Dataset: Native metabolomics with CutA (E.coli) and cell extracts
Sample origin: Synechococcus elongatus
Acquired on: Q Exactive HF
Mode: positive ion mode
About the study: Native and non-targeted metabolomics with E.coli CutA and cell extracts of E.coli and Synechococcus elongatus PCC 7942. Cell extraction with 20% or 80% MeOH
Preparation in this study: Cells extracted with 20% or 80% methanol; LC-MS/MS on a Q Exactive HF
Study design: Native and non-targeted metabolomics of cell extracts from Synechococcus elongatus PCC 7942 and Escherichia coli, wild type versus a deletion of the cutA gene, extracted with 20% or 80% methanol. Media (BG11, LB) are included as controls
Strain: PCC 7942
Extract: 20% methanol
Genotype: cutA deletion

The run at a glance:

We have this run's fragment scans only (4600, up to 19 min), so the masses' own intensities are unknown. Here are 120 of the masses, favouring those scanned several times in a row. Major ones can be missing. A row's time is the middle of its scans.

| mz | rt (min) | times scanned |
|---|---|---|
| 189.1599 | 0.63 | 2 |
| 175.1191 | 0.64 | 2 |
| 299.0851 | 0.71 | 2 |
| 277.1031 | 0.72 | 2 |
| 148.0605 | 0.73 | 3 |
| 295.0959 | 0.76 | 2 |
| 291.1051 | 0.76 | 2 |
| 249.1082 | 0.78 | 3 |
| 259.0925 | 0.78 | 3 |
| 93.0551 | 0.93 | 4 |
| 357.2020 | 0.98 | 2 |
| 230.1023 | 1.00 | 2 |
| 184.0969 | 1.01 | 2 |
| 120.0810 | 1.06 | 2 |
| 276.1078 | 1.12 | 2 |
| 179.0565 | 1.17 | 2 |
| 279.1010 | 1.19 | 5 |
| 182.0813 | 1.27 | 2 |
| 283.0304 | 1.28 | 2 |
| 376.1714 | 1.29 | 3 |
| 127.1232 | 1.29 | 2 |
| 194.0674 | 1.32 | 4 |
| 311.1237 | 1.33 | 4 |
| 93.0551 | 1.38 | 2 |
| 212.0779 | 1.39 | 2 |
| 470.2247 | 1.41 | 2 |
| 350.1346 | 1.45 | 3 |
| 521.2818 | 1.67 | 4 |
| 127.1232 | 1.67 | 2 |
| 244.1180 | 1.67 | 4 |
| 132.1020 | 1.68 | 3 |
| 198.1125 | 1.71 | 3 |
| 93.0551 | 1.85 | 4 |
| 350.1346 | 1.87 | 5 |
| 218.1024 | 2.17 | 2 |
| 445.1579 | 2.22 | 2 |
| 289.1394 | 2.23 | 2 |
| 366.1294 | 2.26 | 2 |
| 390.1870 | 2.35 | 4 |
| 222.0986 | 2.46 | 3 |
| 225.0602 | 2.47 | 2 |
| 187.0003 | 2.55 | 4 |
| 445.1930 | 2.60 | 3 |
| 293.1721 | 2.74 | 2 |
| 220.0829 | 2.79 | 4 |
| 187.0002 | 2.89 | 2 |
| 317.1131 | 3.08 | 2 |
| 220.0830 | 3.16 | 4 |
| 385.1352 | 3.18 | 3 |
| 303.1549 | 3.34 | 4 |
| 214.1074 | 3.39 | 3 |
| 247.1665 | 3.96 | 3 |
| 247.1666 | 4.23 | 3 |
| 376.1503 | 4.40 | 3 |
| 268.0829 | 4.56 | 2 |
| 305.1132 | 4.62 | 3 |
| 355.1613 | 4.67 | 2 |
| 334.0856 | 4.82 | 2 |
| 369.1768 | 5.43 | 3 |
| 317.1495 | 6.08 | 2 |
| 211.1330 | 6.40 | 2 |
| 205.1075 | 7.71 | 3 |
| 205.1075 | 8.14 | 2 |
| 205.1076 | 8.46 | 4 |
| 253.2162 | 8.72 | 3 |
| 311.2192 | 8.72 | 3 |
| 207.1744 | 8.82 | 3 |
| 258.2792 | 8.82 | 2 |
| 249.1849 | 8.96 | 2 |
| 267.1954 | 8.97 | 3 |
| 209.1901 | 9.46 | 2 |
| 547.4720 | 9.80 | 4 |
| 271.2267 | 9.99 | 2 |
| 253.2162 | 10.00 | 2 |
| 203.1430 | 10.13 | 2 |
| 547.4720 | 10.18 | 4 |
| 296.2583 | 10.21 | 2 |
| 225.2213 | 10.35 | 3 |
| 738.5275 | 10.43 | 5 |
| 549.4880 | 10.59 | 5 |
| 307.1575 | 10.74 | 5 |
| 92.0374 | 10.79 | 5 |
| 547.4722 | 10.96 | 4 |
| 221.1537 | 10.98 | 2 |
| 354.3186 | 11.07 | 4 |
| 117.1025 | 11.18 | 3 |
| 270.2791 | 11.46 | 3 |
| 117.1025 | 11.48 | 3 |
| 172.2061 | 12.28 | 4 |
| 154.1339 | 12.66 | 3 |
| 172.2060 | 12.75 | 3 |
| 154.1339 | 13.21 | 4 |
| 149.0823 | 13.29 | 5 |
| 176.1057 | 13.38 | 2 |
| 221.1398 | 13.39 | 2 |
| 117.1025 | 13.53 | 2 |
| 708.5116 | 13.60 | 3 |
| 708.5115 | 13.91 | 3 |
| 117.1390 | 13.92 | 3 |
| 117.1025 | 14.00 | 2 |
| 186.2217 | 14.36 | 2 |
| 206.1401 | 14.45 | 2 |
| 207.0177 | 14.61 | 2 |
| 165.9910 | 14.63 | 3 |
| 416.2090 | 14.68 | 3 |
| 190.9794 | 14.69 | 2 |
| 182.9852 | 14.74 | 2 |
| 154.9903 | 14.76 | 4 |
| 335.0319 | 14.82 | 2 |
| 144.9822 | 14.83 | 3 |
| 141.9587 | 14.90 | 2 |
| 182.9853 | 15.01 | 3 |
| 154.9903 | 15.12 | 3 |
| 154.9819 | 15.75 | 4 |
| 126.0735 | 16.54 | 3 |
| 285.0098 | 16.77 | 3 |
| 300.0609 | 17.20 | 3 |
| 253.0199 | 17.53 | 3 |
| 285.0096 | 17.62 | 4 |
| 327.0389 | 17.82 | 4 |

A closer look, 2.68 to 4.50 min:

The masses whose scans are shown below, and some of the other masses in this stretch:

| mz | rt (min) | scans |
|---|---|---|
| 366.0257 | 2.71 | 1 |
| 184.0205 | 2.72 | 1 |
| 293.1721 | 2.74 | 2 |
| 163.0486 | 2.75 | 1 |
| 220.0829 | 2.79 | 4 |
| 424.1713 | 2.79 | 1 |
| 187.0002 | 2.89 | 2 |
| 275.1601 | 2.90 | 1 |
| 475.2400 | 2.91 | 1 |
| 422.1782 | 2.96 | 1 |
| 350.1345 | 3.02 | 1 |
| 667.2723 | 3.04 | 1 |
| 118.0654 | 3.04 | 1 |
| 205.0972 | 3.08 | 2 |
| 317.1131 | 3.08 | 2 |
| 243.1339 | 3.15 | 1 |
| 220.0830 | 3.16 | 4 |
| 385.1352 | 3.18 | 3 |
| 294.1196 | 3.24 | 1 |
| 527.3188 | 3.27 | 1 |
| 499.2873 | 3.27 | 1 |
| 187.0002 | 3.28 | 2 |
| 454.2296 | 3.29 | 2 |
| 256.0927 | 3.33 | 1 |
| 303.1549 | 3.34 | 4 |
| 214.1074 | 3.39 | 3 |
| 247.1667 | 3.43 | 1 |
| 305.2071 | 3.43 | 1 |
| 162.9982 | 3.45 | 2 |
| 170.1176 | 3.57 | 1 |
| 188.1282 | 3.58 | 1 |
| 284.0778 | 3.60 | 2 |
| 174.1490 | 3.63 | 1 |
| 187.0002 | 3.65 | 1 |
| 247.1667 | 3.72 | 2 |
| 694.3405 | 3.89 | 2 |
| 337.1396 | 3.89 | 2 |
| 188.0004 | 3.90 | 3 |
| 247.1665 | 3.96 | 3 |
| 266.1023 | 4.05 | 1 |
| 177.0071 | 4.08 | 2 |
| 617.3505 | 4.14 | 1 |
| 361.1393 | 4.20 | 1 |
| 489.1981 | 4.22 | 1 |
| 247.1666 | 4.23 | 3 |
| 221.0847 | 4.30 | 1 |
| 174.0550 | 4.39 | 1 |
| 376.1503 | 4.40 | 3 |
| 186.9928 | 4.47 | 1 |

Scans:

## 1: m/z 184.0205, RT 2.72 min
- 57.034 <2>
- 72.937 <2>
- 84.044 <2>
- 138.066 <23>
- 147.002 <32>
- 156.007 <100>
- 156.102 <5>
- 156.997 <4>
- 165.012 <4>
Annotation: No annotation.

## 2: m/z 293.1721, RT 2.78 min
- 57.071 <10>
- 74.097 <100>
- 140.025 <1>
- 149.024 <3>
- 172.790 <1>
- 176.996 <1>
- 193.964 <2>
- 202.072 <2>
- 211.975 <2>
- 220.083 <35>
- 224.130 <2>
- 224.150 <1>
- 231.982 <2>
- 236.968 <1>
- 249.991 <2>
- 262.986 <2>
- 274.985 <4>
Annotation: Fragments with one fitting formula: 74.097 C4H12N+.

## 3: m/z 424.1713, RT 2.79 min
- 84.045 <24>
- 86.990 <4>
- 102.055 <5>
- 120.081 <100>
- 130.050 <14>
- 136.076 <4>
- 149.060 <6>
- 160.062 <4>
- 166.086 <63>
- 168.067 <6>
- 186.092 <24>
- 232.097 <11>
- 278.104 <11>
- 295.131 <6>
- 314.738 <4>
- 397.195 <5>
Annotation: Likely formula C19H25N3O8 ([M+H]+, ion C19H26N3O8+). Class: Carboxylic acids and derivatives.
Fragment ions: 278.104 C14H16NO5+ | 232.097 C13H14NO3+ | 186.092 C12H12NO+ | 168.067 C8H10NO3+ | 166.086 C9H12NO2+ | 149.060 C9H9O2+ | 136.076 C8H10NO+ | 130.050 C5H8NO3+ | 120.081 C8H10N+ | 102.055 C4H8NO2+ | 84.045 C4H6NO+
Chance of each structure for C19H25N3O8 [M+H]+: NC(CCC(=O)NC(CCC(=O)NC(Cc1ccccc1)C(=O)O)C(=O)O)C(=O)O (in silico) (0.17) | NC(CCC(=O)NC(CCC(=O)O)C(=O)NC(Cc1ccccc1)C(=O)O)C(=O)O (in silico) (0.03) | not listed (0.80)

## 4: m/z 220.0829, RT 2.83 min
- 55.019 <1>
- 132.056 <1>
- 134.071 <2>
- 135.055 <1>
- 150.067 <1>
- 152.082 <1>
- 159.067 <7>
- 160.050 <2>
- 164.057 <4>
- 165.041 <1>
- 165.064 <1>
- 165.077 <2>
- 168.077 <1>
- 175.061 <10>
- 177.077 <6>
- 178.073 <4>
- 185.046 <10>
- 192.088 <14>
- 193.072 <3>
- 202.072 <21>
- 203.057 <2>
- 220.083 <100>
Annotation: Level 2: C9H9N5O2 | [M+H]+ | CCC(=O)c1cnc2[nH]c(N)nc(=O)c2n1.
Fragment ions: 220.083 precursor | 203.057 C9H7N4O2+ (loss of NH3) | 202.072 C9H8N5O+ (loss of H2O) | 193.072 C8H9N4O2+ (loss of HCN) | 192.088 C8H10N5O+ (loss of CO) | 185.046 C9H5N4O+ (loss of H2O + NH3) | 178.073 C7H8N5O+ (loss of C2H2O) | 177.077 C8H9N4O+ (loss of HNCO) | 175.061 C8H7N4O+ (loss of CH3NO) | 165.077 C7H9N4O+ (loss of C2HNO) | 165.041 C6H5N4O2+ (loss of C3H5N) | 164.057 C6H6N5O+ (piece *c1cnc2[nH]c(N)nc(=O)c2n1) | 160.050 C8H6N3O+ (loss of CH4N2O) | 159.067 C8H7N4+ (loss of CH3NO2) | 152.082 C7H10N3O+ (loss of C2N2O) | 150.067 C7H8N3O+ (loss of C2H2N2O) | 135.055 C7H7N2O+ (loss of C2H3N3O) | 134.071 C7H8N3+ (loss of C2H2N2O2) | 132.056 C7H6N3+ (loss of C2H4N2O2)

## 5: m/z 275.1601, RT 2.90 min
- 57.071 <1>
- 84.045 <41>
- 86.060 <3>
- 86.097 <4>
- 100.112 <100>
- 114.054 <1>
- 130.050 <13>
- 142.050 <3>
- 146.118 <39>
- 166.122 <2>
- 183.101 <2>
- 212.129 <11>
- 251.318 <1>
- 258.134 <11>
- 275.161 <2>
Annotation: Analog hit: gamma-Glutamylleucine | CC(C)CC(NC(=O)CCC(N)C(=O)O)C(=O)O | [M+H]+ | delta +14.0157 | +CH2. Ion C12H23N2O5+, neutral C12H22N2O5. Suggests one more CH2 (methylated form or homolog).
Fragment ions: 275.161 precursor | 258.134 C12H20NO5+ (loss of NH3) | 212.129 C11H18NO3+ (loss of CH5NO2) | 183.101 C10H15O3+ (loss of C2H8N2O2) | 166.122 C10H16NO+ | 146.118 C7H16NO2+ | 142.050 C6H8NO3+ | 130.050 C5H8NO3+ | 100.112 C6H14N+ | 86.097 C5H12N+ | 86.060 C4H8NO+ | 84.045 C4H6NO+

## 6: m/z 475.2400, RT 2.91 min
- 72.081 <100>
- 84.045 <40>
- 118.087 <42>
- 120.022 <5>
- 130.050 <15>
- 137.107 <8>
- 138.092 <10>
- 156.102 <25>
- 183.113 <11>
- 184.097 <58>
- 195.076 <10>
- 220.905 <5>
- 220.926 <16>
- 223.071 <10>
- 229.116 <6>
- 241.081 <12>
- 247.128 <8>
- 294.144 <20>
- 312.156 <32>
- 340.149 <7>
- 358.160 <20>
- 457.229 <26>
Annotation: Likely formula C20H34N4O9 ([M+H]+, ion C20H35N4O9+). Class: Carboxylic acids and derivatives.
Fragment ions: 457.229 C20H33N4O8+ (loss of H2O) | 358.160 C15H24N3O7+ | 312.156 C14H22N3O5+ | 195.076 C9H11N2O3+ | 184.097 C9H14NO3+ | 183.113 C9H15N2O2+ | 156.102 C8H14NO2+ | 138.092 C8H12NO+ | 137.107 C8H13N2+ | 130.050 C5H8NO3+ | 118.087 C5H12NO2+ | 84.045 C4H6NO+ | 72.081 C4H10N+
Chance of each structure for C20H34N4O9 [M+H]+: CC(C)C(NC(=O)CCC(N)C(=O)NC(CCC(=O)NC(C(=O)O)C(C)C)C(=O)O)C(=O)O (in silico) (0.15) | not listed (0.85)

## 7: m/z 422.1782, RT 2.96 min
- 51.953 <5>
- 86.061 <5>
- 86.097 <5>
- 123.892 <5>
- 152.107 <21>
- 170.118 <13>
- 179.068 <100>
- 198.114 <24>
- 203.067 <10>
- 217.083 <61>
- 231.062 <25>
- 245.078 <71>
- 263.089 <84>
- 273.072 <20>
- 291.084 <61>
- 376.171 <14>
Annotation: Fragments with one fitting formula: 170.118 C9H16NO2+, 152.107 C9H14NO+, 86.097 C5H12N+, 86.061 C4H8NO+.

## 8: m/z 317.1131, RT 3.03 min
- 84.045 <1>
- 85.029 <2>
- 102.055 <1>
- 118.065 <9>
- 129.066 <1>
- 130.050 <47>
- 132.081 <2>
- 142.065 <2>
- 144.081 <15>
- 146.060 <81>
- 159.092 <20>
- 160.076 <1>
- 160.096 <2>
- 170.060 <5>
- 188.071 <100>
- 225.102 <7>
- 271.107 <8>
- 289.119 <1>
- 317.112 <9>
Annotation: The ion is C16H17N2O5+.
Fragment ions: 317.112 precursor | 271.107 C15H15N2O3+ (loss of CH2O2) | 225.102 C14H13N2O+ (loss of C2H4O4) | 188.071 C11H10NO2+ | 170.060 C11H8NO+ | 159.092 C10H11N2+ | 146.060 C9H8NO+ | 144.081 C10H10N+ | 130.050 C5H8NO3+ | 118.065 C8H8N+

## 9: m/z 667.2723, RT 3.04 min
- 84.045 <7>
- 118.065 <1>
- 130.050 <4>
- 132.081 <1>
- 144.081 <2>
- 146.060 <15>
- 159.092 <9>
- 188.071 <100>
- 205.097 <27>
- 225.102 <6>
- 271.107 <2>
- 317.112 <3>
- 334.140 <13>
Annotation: The ion is C32H39N6O10+. Class: Carboxylic acids and derivatives.
Fragment ions: 334.140 C16H20N3O5+ | 225.102 C14H13N2O+ | 205.097 C11H13N2O2+ | 188.071 C11H10NO2+ | 159.092 C10H11N2+ | 146.060 C9H8NO+ | 84.045 C4H6NO+

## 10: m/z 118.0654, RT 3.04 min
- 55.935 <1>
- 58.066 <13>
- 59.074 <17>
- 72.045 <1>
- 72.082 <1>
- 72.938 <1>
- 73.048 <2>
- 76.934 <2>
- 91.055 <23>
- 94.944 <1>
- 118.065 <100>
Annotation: The ion is C8H8N+. A better scan would help confirm this.

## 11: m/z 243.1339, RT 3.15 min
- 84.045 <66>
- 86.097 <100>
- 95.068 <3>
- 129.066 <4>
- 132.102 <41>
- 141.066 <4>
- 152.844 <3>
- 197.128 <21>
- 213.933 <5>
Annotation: The ion is C11H19N2O4+.
Fragment ions: 197.128 C10H17N2O2+ (loss of CH2O2) | 132.102 C6H14NO2+ | 129.066 C5H9N2O2+ | 86.097 C5H12N+ | 84.045 C4H6NO+

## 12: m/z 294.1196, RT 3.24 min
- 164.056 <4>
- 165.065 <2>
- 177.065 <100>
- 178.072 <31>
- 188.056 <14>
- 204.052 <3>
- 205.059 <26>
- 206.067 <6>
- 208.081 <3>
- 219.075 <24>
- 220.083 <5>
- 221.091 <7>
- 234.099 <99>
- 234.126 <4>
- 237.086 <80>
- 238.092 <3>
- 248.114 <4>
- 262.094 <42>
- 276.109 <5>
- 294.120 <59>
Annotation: Ion formula probably C12H16N5O4+.
Fragment ions: 294.120 precursor | 276.109 C12H14N5O3+ (loss of H2O) | 262.094 C11H12N5O3+ (loss of CH4O) | 237.086 C9H11N5O3+• | 234.099 C10H12N5O2+ (loss of C2H4O2) | 220.083 C9H10N5O2+ (loss of C3H6O2) | 219.075 C9H9N5O2+• | 205.059 C8H7N5O2+• | 188.056 C8H6N5O+ | 178.072 C7H8N5O+ | 177.065 C7H7N5O+•

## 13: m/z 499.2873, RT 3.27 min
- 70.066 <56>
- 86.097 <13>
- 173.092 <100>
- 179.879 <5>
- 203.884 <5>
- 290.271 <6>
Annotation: Likely formula C22H38N6O7 ([M+H]+, ion C22H39N6O7+).
Fragment ions: 173.092 C7H13N2O3+ | 86.097 C5H12N+ | 70.066 C4H8N+
Chance of each structure for C22H38N6O7 [M+H]+: CC(NC(=O)C(NC(=O)CNC(=O)C(N)C(C)C)C(C)C)C(=O)N1CCCC1C(=O)NCC(=O)O (0.43) | CCC(C)C(NC(=O)C(NC(=O)C(N)CC(N)=O)C(C)C)C(=O)N1CCCC1C(=O)NCC(=O)O (in silico) (0.03) | not listed (0.54)

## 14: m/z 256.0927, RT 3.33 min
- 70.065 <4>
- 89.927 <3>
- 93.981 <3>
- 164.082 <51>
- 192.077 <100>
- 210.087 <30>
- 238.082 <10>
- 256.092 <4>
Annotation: Likely formula C10H13N3O5 ([M+H]+, ion C10H14N3O5+).
Fragment ions: 256.092 precursor | 238.082 C10H12N3O4+ (loss of H2O) | 210.087 C9H12N3O3+ (loss of CH2O2) | 192.077 C9H10N3O2+ (loss of CH2O2 + H2O) | 164.082 C8H10N3O+ (loss of C2H4O4)

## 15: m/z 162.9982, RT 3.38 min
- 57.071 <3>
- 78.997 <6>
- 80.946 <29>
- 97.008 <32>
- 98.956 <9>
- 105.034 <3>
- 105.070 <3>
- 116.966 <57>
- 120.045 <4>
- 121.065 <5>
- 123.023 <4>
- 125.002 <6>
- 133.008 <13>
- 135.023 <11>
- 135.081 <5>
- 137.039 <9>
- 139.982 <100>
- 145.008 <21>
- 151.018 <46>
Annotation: Unknown.

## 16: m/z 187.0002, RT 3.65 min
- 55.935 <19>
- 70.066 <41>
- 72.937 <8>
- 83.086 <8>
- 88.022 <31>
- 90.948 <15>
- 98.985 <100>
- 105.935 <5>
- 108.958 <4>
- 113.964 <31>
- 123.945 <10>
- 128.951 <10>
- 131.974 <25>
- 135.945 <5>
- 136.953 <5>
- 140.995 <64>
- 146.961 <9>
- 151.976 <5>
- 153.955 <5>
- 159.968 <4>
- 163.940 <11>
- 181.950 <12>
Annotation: Mass differences fit CH2O2 to 140.995.

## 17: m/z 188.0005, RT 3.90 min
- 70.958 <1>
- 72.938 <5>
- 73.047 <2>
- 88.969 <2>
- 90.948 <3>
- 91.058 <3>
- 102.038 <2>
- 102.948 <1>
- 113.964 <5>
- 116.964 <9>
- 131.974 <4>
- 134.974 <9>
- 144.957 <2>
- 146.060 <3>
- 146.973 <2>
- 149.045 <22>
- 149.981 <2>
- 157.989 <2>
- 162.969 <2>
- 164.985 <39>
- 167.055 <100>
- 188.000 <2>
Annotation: Likely inorganic or metal-containing ion.

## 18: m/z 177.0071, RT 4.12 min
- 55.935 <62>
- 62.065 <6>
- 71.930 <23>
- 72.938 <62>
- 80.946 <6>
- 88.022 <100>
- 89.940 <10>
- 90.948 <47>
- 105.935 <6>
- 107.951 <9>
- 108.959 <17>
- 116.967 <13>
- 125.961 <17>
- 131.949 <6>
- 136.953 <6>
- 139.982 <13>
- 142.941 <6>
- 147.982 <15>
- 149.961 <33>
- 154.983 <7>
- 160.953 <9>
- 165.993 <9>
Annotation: Likely inorganic or metal-containing ion.

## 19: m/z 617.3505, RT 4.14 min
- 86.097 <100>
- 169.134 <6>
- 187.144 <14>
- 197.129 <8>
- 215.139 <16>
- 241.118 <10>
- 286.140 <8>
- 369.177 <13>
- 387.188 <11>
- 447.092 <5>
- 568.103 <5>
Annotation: Fragments with one fitting formula: 169.134 C9H17N2O+, 86.097 C5H12N+. Possible markers: 86.097 (leucine or isoleucine immonium). Tentative formulas, best first: C27H49N6O10+ 0.24.

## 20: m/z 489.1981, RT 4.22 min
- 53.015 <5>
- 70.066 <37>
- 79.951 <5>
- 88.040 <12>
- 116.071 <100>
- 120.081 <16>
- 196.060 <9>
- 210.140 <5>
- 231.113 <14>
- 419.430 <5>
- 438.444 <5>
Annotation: Fragments with one fitting formula: 120.081 C8H10N+, 116.071 C5H10NO2+, 88.040 C3H6NO2+. Possible markers: 120.081 (phenylalanine immonium).

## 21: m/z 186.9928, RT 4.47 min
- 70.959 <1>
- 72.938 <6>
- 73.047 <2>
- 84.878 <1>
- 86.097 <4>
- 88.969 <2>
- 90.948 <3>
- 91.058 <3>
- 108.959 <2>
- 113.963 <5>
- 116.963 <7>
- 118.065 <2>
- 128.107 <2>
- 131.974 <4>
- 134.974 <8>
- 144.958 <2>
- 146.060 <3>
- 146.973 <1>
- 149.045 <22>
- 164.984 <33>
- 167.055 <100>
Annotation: Likely inorganic or metal-containing ion.

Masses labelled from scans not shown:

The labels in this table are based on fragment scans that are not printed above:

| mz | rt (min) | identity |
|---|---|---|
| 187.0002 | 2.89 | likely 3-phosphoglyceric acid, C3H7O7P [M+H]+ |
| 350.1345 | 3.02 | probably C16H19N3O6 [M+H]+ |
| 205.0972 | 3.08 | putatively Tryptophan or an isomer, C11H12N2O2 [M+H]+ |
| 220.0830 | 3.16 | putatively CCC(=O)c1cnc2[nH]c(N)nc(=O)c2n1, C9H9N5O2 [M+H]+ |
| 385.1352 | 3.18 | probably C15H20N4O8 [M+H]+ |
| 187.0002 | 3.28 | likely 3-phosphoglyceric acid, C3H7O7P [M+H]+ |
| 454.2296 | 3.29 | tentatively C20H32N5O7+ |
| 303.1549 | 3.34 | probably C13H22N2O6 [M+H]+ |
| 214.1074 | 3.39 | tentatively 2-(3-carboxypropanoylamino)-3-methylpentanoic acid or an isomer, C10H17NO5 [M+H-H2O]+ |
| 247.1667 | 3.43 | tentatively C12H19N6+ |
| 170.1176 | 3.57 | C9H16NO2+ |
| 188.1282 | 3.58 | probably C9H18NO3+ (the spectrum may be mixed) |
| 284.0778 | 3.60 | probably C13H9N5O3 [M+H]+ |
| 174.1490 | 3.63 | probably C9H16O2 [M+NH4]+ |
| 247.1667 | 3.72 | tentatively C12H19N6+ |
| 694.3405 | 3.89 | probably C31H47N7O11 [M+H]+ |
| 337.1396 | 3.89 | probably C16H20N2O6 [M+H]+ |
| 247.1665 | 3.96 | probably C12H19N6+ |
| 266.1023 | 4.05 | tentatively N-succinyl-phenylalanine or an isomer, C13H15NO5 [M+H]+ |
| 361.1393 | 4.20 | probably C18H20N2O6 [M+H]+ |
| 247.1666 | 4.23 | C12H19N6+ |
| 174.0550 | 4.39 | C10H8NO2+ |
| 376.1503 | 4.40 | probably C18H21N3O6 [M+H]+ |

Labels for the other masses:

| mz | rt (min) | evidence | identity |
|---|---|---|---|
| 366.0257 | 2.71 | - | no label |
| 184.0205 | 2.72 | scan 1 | no label |
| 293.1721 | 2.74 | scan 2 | no label |
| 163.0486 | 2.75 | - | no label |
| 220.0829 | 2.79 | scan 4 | putatively CCC(=O)c1cnc2[nH]c(N)nc(=O)c2n1, C9H9N5O2 [M+H]+ |
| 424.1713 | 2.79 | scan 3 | probably C19H25N3O8 [M+H]+ |
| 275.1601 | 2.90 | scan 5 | probably C12H22N2O5 [M+H]+ |
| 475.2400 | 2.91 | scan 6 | probably C20H34N4O9 [M+H]+ |
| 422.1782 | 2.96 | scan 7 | no label |
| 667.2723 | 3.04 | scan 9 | C32H39N6O10+ |
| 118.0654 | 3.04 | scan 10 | probably C8H8N+ |
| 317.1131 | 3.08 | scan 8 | C16H17N2O5+ |
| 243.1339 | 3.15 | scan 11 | C11H19N2O4+ |
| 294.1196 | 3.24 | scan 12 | tentatively C12H16N5O4+ |
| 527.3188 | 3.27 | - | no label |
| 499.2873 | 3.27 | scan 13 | probably C22H38N6O7 [M+H]+ |
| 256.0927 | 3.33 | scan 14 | probably C10H13N3O5 [M+H]+ |
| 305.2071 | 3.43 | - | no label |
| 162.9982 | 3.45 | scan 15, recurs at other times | no label (perhaps background, or a peak's tail) |
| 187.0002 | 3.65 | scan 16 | no label |
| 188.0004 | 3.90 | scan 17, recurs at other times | probably an inorganic or metal-containing ion (perhaps background, or a peak's tail) |
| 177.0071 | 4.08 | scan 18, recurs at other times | probably an inorganic or metal-containing ion (perhaps background, or a peak's tail) |
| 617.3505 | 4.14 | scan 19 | no label |
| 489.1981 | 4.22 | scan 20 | no label |
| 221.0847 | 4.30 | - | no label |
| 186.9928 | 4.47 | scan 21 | probably an inorganic or metal-containing ion |